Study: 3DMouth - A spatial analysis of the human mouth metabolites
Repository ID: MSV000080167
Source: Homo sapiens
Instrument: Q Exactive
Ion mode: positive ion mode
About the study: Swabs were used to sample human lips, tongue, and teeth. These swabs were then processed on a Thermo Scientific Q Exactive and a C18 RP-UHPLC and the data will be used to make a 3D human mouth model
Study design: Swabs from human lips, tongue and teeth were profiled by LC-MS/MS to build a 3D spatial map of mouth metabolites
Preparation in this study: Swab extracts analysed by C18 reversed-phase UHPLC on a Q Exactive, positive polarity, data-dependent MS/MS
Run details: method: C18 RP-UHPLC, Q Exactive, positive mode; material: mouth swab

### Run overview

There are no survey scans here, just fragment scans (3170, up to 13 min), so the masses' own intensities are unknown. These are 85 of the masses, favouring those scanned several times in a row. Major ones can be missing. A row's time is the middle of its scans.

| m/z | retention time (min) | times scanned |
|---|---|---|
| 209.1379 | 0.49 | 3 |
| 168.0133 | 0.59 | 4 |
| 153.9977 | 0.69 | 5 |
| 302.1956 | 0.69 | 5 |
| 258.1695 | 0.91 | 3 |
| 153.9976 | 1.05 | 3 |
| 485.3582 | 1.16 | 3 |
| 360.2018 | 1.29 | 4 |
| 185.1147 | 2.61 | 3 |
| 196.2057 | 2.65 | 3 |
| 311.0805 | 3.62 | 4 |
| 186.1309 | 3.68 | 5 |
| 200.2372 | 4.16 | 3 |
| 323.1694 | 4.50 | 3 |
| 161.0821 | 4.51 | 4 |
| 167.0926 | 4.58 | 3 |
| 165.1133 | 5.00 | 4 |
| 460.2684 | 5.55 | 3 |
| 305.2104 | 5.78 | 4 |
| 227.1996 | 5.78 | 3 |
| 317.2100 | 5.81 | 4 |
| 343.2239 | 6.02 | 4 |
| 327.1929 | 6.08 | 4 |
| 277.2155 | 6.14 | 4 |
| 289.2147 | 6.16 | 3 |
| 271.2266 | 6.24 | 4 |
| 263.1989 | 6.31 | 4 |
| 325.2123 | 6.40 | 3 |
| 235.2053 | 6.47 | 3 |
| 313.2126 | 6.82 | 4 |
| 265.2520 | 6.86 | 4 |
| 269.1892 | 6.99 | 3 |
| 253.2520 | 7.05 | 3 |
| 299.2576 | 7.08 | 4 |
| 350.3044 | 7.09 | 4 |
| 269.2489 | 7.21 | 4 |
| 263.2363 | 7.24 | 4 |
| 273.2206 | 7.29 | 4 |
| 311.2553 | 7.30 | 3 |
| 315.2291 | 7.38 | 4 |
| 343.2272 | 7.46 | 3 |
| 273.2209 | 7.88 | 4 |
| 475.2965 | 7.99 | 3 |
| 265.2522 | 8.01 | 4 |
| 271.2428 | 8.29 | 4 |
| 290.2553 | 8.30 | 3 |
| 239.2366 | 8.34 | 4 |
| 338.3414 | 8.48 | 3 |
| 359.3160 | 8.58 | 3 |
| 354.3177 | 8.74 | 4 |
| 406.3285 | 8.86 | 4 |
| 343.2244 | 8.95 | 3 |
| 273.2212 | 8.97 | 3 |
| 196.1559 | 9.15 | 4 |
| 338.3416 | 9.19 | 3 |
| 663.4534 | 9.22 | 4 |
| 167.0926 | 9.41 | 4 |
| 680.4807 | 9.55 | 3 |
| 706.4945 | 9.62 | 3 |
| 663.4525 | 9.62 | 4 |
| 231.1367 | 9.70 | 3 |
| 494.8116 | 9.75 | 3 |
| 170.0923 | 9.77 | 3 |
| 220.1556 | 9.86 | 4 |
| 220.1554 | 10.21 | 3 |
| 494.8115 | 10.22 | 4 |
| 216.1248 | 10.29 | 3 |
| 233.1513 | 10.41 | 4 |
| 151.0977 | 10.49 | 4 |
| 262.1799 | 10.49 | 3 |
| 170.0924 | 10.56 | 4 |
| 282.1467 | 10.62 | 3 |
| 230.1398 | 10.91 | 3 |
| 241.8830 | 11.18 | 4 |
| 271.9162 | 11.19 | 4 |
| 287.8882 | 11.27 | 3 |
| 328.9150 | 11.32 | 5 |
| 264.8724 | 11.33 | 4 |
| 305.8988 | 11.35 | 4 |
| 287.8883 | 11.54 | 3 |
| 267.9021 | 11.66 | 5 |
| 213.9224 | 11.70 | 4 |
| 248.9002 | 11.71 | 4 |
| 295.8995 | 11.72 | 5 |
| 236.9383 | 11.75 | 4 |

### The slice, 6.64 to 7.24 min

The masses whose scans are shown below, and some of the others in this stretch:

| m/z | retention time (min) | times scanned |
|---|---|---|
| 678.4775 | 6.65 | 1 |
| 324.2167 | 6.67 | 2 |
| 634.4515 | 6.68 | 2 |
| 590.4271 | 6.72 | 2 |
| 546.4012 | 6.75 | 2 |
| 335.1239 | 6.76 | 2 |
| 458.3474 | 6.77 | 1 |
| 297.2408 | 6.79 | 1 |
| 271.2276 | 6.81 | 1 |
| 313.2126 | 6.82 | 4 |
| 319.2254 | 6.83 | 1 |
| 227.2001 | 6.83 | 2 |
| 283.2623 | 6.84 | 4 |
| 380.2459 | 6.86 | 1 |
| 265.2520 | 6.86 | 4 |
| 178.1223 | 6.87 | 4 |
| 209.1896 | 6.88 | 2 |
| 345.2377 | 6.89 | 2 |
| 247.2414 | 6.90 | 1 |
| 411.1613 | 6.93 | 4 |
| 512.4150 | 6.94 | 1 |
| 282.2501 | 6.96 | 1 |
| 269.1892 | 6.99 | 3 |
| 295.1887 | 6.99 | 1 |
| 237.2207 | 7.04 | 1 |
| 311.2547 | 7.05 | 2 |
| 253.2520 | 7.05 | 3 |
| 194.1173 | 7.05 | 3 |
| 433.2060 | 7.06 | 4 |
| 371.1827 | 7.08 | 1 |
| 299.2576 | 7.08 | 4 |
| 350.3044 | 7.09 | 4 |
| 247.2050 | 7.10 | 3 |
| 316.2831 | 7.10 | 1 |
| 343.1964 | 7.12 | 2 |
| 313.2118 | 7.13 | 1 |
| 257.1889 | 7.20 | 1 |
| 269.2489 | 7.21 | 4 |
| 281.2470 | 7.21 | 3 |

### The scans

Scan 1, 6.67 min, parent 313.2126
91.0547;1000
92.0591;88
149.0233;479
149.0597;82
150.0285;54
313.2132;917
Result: The ion is C19H30NaO2+. Another ion of the same compound would help confirm this. Confidence 0.98.
Assigned peaks:
- 91.0547: C7H7+
- 149.0597: C9H9O2+
- 313.2132: C19H30NaO2+ (precursor)

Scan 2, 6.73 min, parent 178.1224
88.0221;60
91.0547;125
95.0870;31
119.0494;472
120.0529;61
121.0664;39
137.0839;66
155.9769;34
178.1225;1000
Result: The ion is C11H16NO+. This scan alone may not settle the call. Confidence 0.98.
Assigned peaks:
- 91.0547: C7H7+
- 119.0494: C8H7O+
- 137.0839: C8H11NO+•
- 178.1225: C11H16NO+ (precursor)
Chance of each structure for C11H16NO [M]+:
- trimethyl(phenacyl)azanium, C[N+](C)(C)CC(=O)c1ccccc1 0.14
- [(E)-2-(4-hydroxyphenyl)ethenyl]-trimethylazanium, C[N+](C)(C)C=Cc1ccc(O)cc1 0.04
- trimethyl-(4-methylbenzoyl)azanium, Cc1ccc(C(=O)[N+](C)(C)C)cc1 0.03
- something else 0.79

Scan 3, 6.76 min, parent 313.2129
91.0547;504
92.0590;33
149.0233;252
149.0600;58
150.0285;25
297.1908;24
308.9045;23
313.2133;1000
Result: The ion is C19H30NaO2+. Another ion of the same compound would help confirm this. Confidence 0.97.
Assigned peaks:
- 91.0547: C7H7+
- 149.0600: C9H9O2+
- 313.2133: C19H30NaO2+ (precursor)

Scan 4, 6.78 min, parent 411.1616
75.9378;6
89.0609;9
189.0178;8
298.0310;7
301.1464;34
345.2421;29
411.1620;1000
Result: The ion is C18H28NaO9+. Another ion of the same compound would help confirm this.

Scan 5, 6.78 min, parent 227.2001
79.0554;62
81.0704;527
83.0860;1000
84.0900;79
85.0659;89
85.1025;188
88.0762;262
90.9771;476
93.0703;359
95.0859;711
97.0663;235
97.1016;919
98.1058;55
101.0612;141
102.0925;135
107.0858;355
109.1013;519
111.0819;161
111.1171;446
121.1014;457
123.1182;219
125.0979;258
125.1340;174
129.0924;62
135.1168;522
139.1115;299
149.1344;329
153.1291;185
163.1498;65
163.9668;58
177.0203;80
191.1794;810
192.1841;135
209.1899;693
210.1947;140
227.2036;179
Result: Likely formula C14H26O2 ([M+H]+, ion C14H27O2+). Confidence 0.96.
Assigned peaks:
- 79.0554: C6H7+
- 81.0704: C6H9+
- 83.0860: C6H11+
- 85.0659: C5H9O+
- 85.1025: C6H13+
- 93.0703: C7H9+
- 95.0859: C7H11+
- 97.1016: C7H13+
- 107.0858: C8H11+
- 109.1013: C8H13+
- 111.1171: C8H15+
- 121.1014: C9H13+
- 123.1182: C9H15+
- 129.0924: C7H13O2+
- 139.1115: C9H15O+
- 191.1794: C14H23+
- 209.1899: C14H25O+
- 227.2036: C14H27O2+ (precursor)
Chance of each structure:
- delta-Tetradecalactone, CCCCCCCCCC1CCCC(=O)O1 as [M+H]+ 0.23
- gamma-Tetradecalactone, CCCCCCCCCCC1CCC(=O)O1 as [M+H]+ 0.07
- hydroxytetradecanoate, CCCCCCCCCCCC(O)CC(=O)O as [M+H-H2O]+ 0.06
- something else 0.64

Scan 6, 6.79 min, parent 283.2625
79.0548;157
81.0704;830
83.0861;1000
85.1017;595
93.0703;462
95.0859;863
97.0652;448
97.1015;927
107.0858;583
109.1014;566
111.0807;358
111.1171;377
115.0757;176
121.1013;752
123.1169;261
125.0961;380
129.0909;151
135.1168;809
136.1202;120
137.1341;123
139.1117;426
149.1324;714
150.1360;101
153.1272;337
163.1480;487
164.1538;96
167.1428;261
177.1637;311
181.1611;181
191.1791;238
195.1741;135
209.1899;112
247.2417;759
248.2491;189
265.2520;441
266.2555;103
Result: Likely formula C18H34O2 ([M+H]+, ion C18H35O2+). Confidence 0.87.
Assigned peaks:
- 79.0548: C6H7+
- 81.0704: C6H9+
- 83.0861: C6H11+
- 85.1017: C6H13+
- 93.0703: C7H9+
- 95.0859: C7H11+
- 97.0652: C6H9O+
- 97.1015: C7H13+
- 107.0858: C8H11+
- 109.1014: C8H13+
- 111.0807: C7H11O+
- 111.1171: C8H15+
- 115.0757: C6H11O2+
- 121.1013: C9H13+
- 123.1169: C9H15+
- 125.0961: C8H13O+
- 129.0909: C7H13O2+
- 135.1168: C10H15+
- 139.1117: C9H15O+
- 149.1324: C11H17+
- 153.1272: C10H17O+
- 167.1428: C11H19O+
- 195.1741: C13H23O+
- 209.1899: C14H25O+

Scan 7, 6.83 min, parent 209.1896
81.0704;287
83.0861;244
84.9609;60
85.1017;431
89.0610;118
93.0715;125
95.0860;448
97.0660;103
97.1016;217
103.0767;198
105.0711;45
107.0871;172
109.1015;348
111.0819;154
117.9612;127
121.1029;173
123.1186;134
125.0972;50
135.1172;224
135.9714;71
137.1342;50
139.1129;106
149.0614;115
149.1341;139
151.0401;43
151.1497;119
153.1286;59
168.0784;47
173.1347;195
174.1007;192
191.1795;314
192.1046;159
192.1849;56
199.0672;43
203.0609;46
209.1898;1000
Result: Elutes with scan 5, and the two masses fit one molecule, C14H26O2, as [M+H]+ there and [M+H-H2O]+ here. So this ion is probably C14H25O+.
Assigned peaks:
- 81.0704: C6H9+
- 83.0861: C6H11+
- 85.1017: C6H13+
- 95.0860: C7H11+
- 97.0660: C6H9O+
- 97.1016: C7H13+
- 105.0711: C8H9+
- 109.1015: C8H13+
- 125.0972: C8H13O+
- 135.1172: C10H15+
- 139.1129: C9H15O+
- 151.1497: C11H19+
- 153.1286: C10H17O+
- 191.1795: C14H23+
- 209.1898: C14H25O+ (precursor)

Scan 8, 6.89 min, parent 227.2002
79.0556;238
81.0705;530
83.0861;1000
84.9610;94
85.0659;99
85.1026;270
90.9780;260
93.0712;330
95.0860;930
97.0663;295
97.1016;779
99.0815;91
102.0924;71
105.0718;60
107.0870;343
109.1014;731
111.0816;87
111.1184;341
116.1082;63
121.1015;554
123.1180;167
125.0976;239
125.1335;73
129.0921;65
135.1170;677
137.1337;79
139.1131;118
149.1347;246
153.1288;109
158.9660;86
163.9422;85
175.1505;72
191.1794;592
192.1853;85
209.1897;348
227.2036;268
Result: Likely formula C14H26O2 ([M+H]+, ion C14H27O2+). Confidence 0.95.
Assigned peaks:
- 81.0705: C6H9+
- 83.0861: C6H11+
- 85.0659: C5H9O+
- 93.0712: C7H9+
- 95.0860: C7H11+
- 97.1016: C7H13+
- 99.0815: C6H11O+
- 109.1014: C8H13+
- 111.0816: C7H11O+
- 121.1015: C9H13+
- 123.1180: C9H15+
- 125.1335: C9H17+
- 129.0921: C7H13O2+
- 137.1337: C10H17+
- 139.1131: C9H15O+
- 153.1288: C10H17O+
- 191.1794: C14H23+
- 227.2036: C14H27O2+ (precursor)
Chance of each structure:
- delta-Tetradecalactone, CCCCCCCCCC1CCCC(=O)O1 as [M+H]+ 0.23
- gamma-Tetradecalactone, CCCCCCCCCCC1CCC(=O)O1 as [M+H]+ 0.07
- hydroxytetradecanoate, CCCCCCCCCCCC(O)CC(=O)O as [M+H-H2O]+ 0.06
- something else 0.64

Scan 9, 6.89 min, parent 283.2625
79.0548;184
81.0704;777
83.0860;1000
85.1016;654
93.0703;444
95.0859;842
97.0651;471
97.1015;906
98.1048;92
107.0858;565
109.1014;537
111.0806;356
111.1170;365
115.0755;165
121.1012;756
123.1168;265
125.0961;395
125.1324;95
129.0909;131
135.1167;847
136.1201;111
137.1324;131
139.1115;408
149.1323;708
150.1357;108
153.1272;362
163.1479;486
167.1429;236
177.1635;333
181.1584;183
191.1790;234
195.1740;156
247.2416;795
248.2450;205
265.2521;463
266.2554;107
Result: The ion is C18H35O2+. Confidence 1.00.
Assigned peaks:
- 79.0548: C6H7+
- 81.0704: C6H9+
- 83.0860: C6H11+
- 85.1016: C6H13+
- 93.0703: C7H9+
- 95.0859: C7H11+
- 97.0651: C6H9O+
- 97.1015: C7H13+
- 107.0858: C8H11+
- 109.1014: C8H13+
- 111.0806: C7H11O+
- 111.1170: C8H15+
- 115.0755: C6H11O2+
- 121.1012: C9H13+
- 123.1168: C9H15+
- 125.0961: C8H13O+
- 125.1324: C9H17+
- 129.0909: C7H13O2+
- 135.1167: C10H15+
- 137.1324: C10H17+
- 139.1115: C9H15O+
- 149.1323: C11H17+
- 153.1272: C10H17O+
- 167.1429: C11H19O+
- 181.1584: C12H21O+

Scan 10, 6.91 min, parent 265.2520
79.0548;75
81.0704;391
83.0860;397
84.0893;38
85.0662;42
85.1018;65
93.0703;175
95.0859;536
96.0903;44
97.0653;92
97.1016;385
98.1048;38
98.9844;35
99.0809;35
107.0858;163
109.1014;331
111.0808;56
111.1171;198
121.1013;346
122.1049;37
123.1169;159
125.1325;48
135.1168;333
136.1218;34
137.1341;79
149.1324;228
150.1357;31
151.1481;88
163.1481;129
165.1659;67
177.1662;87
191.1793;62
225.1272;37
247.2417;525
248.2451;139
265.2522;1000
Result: The ion is C18H33O+. Confidence 1.00. Likely class: Fatty Acyls.
Assigned peaks:
- 79.0548: C6H7+
- 81.0704: C6H9+
- 83.0860: C6H11+
- 85.1018: C6H13+
- 93.0703: C7H9+
- 95.0859: C7H11+
- 97.0653: C6H9O+
- 97.1016: C7H13+
- 99.0809: C6H11O+
- 107.0858: C8H11+
- 109.1014: C8H13+
- 111.0808: C7H11O+
- 111.1171: C8H15+
- 121.1013: C9H13+
- 123.1169: C9H15+
- 125.1325: C9H17+
- 135.1168: C10H15+
- 149.1324: C11H17+
- 151.1481: C11H19+
- 163.1481: C12H19+
- 191.1793: C14H23+
- 265.2522: C18H33O+ (precursor)

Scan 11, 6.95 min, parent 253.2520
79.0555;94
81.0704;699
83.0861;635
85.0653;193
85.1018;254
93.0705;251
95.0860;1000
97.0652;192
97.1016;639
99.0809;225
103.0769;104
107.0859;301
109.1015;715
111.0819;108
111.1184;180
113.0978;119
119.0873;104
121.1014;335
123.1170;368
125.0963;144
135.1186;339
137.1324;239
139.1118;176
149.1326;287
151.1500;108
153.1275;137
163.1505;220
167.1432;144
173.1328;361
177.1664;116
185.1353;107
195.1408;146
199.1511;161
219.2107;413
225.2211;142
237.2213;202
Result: The ion is C17H33O+. Confidence 1.00.
Assigned peaks:
- 81.0704: C6H9+
- 83.0861: C6H11+
- 85.0653: C5H9O+
- 85.1018: C6H13+
- 93.0705: C7H9+
- 95.0860: C7H11+
- 97.0652: C6H9O+
- 97.1016: C7H13+
- 99.0809: C6H11O+
- 107.0859: C8H11+
- 109.1015: C8H13+
- 121.1014: C9H13+
- 123.1170: C9H15+
- 125.0963: C8H13O+
- 137.1324: C10H17+
- 139.1118: C9H15O+
- 153.1275: C10H17O+
- 167.1432: C11H19O+
- 219.2107: C16H27+
- 225.2211: C15H29O+
- 237.2213: C16H29O+

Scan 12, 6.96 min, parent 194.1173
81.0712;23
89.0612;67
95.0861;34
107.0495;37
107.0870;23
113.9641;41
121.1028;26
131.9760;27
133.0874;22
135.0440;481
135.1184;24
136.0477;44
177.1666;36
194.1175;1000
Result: The ion is C11H16NO2+. Confidence 0.99.
Assigned peaks:
- 95.0861: C7H11+
- 107.0495: C7H7O+
- 135.0440: C8H7O2+
- 194.1175: C11H16NO2+ (precursor)

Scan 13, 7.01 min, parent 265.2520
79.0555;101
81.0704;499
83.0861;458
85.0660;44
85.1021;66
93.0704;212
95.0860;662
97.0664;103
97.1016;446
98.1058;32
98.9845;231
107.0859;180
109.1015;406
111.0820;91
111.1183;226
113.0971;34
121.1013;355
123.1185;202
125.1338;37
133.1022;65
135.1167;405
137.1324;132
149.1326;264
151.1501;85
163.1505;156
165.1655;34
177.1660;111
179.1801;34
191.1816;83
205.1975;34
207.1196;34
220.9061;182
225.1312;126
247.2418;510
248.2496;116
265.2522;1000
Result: The ion is C18H33O+. Confidence 1.00.
Assigned peaks:
- 79.0555: C6H7+
- 81.0704: C6H9+
- 83.0861: C6H11+
- 85.0660: C5H9O+
- 85.1021: C6H13+
- 93.0704: C7H9+
- 95.0860: C7H11+
- 97.1016: C7H13+
- 107.0859: C8H11+
- 109.1015: C8H13+
- 113.0971: C7H13O+
- 121.1013: C9H13+
- 125.1338: C9H17+
- 133.1022: C10H13+
- 135.1167: C10H15+
- 137.1324: C10H17+
- 149.1326: C11H17+
- 179.1801: C13H23+
- 247.2418: C18H31+
- 265.2522: C18H33O+ (precursor)

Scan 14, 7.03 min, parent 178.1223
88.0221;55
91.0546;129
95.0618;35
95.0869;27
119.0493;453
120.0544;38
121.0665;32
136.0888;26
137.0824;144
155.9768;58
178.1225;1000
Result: The ion is C11H16NO+. Confidence 0.96.
Assigned peaks:
- 91.0546: C7H7+
- 119.0493: C8H7O+
- 178.1225: C11H16NO+ (precursor)

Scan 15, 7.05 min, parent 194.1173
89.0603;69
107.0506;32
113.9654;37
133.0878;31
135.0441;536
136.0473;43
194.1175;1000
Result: The ion is C11H16NO2+. Confidence 0.99.
Assigned peaks:
- 135.0441: C8H7O2+
- 194.1175: C11H16NO2+ (precursor)

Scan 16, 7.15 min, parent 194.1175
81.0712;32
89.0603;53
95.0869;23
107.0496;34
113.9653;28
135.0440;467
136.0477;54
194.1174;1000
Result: The ion is C11H16NO2+. Confidence 0.99.
Assigned peaks:
- 107.0496: C7H7O+
- 135.0440: C8H7O2+
- 194.1174: C11H16NO2+ (precursor)

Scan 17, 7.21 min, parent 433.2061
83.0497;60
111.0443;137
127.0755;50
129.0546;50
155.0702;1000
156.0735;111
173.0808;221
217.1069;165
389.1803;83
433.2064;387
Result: The ion is C20H33O10+. Confidence 0.94. Likely class: Carboxylic acids and derivatives.
Assigned peaks:
- 83.0497: C5H7O+
- 111.0443: C6H7O2+
- 127.0755: C7H11O2+
- 129.0546: C6H9O3+
- 155.0702: C8H11O3+
- 173.0808: C8H13O4+
- 217.1069: C10H17O5+
- 389.1803: C18H29O9+
- 433.2064: C20H33O10+ (precursor)

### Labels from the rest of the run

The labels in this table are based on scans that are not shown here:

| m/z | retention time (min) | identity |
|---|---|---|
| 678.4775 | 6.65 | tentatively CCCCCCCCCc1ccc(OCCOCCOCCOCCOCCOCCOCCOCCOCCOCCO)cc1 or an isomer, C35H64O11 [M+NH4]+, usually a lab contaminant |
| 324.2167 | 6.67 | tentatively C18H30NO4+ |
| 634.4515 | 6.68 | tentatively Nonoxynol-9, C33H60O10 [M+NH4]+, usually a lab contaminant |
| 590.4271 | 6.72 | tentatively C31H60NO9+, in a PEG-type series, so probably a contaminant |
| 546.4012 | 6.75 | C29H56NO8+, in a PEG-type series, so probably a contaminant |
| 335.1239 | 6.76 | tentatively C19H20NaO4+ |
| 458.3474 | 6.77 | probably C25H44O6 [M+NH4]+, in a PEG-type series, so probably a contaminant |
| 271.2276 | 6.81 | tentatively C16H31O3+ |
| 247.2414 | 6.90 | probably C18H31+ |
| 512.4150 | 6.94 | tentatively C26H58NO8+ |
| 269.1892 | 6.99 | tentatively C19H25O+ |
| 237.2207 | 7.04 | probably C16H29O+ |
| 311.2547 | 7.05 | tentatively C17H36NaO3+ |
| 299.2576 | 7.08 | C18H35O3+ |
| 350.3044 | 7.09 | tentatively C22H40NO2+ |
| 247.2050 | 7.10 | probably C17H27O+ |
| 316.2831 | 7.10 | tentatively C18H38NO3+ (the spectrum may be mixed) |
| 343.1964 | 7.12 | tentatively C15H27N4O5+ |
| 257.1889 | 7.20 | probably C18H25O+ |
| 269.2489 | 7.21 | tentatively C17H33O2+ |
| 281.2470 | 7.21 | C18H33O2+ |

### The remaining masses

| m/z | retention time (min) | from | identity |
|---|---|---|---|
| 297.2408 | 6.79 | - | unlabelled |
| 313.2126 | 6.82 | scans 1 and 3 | probably C19H30NaO2+ |
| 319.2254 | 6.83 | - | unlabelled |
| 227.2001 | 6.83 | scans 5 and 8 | probably C14H26O2 [M+H]+ |
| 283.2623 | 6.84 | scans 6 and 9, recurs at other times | probably C18H34O2 [M+H]+ (perhaps background, or a peak's tail) |
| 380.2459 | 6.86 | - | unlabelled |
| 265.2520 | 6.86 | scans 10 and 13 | C18H33O+ |
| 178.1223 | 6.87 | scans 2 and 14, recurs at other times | probably C11H16NO+ (perhaps background, or a peak's tail) |
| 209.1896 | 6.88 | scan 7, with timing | probably [M+H-H2O]+ of the molecule that gives 227.2001 (C14H26O2) |
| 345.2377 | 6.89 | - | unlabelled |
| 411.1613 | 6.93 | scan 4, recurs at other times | probably C18H28NaO9+ (perhaps background, or a peak's tail) |
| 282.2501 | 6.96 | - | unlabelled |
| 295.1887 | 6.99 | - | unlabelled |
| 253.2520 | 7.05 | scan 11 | C17H33O+ |
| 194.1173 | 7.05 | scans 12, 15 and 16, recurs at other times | C11H16NO2+ (perhaps background, or a peak's tail) |
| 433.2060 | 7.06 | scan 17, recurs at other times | C20H33O10+ (perhaps background, or a peak's tail) |
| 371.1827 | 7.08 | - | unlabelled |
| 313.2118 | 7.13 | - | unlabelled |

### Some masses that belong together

- At 6.83 min, 2 masses probably come from one molecule, C14H26O2: 227.2001 [M+H]+ and 209.1896 [M+H-H2O]+.